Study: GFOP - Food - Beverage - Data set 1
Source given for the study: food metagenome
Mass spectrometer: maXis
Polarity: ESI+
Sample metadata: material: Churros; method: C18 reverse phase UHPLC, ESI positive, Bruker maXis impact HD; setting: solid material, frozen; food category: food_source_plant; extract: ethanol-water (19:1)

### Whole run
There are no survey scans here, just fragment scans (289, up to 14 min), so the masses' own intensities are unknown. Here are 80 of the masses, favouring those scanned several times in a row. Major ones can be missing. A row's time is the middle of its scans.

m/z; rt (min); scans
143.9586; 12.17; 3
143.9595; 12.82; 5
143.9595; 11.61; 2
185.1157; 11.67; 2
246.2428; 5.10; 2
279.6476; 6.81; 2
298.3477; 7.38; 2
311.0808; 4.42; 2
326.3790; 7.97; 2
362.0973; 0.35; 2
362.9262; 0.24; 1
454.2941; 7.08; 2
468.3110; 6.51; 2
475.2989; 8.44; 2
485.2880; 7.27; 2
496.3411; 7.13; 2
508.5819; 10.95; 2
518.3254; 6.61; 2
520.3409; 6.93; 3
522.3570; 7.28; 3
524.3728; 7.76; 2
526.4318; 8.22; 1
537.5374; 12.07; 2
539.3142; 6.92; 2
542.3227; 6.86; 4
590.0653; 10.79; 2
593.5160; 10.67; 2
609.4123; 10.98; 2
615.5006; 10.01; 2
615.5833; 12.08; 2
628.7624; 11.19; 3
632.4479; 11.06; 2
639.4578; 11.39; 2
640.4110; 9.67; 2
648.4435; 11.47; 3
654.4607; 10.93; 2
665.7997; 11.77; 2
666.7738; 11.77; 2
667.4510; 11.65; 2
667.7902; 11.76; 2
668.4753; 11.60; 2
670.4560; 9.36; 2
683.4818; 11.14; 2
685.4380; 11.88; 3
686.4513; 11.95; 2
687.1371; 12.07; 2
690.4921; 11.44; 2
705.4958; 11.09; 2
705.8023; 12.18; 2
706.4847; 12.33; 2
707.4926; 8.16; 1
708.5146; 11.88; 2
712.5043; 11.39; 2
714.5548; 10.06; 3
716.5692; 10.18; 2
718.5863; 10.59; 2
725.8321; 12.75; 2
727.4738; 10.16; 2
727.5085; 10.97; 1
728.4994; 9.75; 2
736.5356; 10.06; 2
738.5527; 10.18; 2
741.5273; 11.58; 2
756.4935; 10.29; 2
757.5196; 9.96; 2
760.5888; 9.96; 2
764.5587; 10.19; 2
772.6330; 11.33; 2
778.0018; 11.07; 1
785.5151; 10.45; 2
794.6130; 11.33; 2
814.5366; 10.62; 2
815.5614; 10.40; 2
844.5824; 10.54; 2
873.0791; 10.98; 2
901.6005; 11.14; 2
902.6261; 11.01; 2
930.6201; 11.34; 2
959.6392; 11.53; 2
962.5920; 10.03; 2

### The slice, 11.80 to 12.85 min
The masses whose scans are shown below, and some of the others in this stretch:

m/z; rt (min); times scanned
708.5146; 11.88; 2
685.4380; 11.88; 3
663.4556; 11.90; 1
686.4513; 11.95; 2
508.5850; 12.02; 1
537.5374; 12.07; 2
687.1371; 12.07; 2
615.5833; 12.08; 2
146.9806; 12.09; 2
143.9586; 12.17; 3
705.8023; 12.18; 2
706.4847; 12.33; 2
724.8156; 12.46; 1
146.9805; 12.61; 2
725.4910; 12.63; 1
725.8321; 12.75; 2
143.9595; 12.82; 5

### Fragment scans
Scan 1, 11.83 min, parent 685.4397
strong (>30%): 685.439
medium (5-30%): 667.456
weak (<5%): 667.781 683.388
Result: Tentative composition C42H63NaO4P+. This ion alone may not settle the call.

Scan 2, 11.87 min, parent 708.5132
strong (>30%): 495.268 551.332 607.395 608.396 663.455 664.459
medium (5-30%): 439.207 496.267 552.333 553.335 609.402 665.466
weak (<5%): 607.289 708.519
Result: Formula candidates: C44H71NO4P+ 0.13.

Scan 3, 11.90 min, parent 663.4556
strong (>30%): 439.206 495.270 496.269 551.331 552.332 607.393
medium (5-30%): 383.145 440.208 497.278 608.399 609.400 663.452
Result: [M+H]+, C42H63O4P, CC(C)(C)c1ccc(OP(=O)(Oc2ccc(C(C)(C)C)cc2C(C)(C)C)Oc2ccc(C(C)(C)C)cc2C(C)(C)C)c(C(C)(C)C)c1, Tris(2,4-di-tert-butylphenyl)phosphate [level 2].
Peak assignments:
663.452 precursor
607.393 C38H56O4P+ loss of C4H8
551.331 C34H48O4P+ loss of C8H16
495.270 C30H40O4P+ loss of C12H24
439.206 C26H32O4P+

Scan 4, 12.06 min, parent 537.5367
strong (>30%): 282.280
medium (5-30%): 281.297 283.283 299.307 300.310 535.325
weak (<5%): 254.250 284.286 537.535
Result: [M+H]+ of C34H68N2O2; a weak lead is N-[2-(hexadecanoylamino)ethyl]hexadecanamide, CCCCCCCCCCCCCCCC(=O)NCCNC(=O)CCCCCCCCCCCCCCC or something close to it. Confidence 0.68.
Peak assignments:
537.535 precursor
299.307 C18H39N2O+
282.280 C18H36NO+
281.297 C18H37N2+

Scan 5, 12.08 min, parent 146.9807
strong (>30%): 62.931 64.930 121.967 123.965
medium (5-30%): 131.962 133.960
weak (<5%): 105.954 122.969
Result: Likely inorganic or metal-containing ion. Confidence 0.80.

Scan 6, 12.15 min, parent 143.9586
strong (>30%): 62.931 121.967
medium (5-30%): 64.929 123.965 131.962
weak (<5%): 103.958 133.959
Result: Likely inorganic or metal-containing ion. Confidence 0.80.

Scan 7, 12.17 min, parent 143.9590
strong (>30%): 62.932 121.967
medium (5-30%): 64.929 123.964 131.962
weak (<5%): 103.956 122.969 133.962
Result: Likely inorganic or metal-containing ion. Confidence 0.80.

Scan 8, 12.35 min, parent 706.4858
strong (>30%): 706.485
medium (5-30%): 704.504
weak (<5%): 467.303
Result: Tentative composition C37H71NO9P+. What was isolated is the M+2 isotope of that ion.

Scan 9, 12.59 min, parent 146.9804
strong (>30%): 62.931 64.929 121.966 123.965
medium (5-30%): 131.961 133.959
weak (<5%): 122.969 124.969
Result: Likely inorganic or metal-containing ion. Confidence 0.80.

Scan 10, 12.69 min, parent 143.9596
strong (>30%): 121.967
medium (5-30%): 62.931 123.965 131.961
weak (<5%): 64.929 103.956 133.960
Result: Likely inorganic or metal-containing ion. Confidence 0.80.

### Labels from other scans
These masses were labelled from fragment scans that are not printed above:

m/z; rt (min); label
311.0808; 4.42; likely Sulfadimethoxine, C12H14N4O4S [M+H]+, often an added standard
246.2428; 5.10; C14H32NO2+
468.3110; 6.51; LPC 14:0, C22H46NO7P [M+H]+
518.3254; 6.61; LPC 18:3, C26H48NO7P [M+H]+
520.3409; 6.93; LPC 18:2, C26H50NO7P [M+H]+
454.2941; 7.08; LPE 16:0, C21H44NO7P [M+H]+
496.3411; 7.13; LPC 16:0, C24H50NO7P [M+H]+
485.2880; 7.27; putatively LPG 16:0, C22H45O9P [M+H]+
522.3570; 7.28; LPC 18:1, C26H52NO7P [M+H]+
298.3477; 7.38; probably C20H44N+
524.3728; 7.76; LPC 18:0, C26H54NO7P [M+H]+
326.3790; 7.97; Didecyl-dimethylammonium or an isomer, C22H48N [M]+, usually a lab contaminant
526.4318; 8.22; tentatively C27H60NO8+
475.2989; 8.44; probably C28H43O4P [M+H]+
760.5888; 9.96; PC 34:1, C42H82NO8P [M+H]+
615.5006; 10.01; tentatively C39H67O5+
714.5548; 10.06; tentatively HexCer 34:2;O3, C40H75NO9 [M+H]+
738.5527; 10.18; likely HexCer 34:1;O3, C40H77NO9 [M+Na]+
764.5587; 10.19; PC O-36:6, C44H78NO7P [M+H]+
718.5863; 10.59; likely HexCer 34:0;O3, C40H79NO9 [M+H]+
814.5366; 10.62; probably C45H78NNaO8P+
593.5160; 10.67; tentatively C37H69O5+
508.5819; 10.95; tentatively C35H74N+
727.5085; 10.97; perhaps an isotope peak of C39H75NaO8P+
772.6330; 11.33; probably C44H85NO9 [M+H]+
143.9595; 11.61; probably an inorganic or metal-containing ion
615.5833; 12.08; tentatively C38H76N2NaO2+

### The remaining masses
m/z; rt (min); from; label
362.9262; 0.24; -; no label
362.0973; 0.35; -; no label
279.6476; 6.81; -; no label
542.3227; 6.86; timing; probably [M+Na]+ of the molecule that gives 520.3409 (LPC 18:2)
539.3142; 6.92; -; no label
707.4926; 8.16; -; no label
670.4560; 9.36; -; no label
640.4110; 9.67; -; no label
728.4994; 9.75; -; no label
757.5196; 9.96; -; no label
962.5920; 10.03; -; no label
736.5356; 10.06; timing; probably [M+Na]+ of the molecule that gives 714.5548 (tentatively HexCer 34:2;O3)
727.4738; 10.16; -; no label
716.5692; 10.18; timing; probably [M+H]+ of the molecule that gives 738.5527 (likely HexCer 34:1;O3)
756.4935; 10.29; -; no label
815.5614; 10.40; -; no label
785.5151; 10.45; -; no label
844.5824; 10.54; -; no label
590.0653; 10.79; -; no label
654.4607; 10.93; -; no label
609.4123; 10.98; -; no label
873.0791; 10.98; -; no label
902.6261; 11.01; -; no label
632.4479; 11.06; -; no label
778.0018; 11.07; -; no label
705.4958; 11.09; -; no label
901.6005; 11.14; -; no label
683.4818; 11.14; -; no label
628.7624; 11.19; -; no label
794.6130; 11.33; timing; probably [M+Na]+ of the molecule that gives 772.6330 (C44H85NO9)
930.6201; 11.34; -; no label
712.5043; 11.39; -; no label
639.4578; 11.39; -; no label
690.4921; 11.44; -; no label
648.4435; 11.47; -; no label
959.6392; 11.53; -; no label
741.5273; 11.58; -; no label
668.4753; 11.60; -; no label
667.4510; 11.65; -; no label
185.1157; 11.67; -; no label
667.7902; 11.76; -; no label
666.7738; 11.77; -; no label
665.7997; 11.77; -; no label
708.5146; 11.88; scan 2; no label
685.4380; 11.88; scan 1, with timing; probably [M+Na]+ of the molecule that gives 663.4556 (putatively Tris(2,4-di-tert-butylphenyl)phosphate), usually a lab contaminant
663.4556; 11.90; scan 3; putatively Tris(2,4-di-tert-butylphenyl)phosphate, C42H63O4P [M+H]+, usually a lab contaminant
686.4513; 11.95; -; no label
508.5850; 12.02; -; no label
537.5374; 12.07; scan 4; tentatively N-[2-(hexadecanoylamino)ethyl]hexadecanamide or an isomer, C34H68N2O2 [M+H]+, usually a lab contaminant
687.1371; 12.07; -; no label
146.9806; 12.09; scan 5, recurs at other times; probably an inorganic or metal-containing ion (perhaps background, or a peak's tail)
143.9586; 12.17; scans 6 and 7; probably an inorganic or metal-containing ion
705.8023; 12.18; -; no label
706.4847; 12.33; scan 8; perhaps an isotope peak of C37H71NO9P+
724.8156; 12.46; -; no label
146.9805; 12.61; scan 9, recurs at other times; probably an inorganic or metal-containing ion (perhaps background, or a peak's tail)
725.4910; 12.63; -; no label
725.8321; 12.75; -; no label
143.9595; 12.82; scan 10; probably an inorganic or metal-containing ion

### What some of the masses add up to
- At 6.93 min, 2 masses probably come from one molecule, LPC 18:2 (C26H50NO7P): 520.3409 [M+H]+ and 542.3227 [M+Na]+.
- At 10.06 min, 2 masses probably come from one molecule, tentatively HexCer 34:2;O3 (C40H75NO9): 714.5548 [M+H]+ and 736.5356 [M+Na]+.
- At 10.18 min, 2 masses probably come from one molecule, likely HexCer 34:1;O3 (C40H77NO9): 738.5527 [M+Na]+ and 716.5692 [M+H]+.
- At 11.33 min, 2 masses probably come from one molecule, C44H85NO9: 772.6330 [M+H]+ and 794.6130 [M+Na]+.
- At 11.90 min, 2 masses probably come from one molecule, putatively Tris(2,4-di-tert-butylphenyl)phosphate (C42H63O4P), usually a lab contaminant: 663.4556 [M+H]+ and 685.4380 [M+Na]+.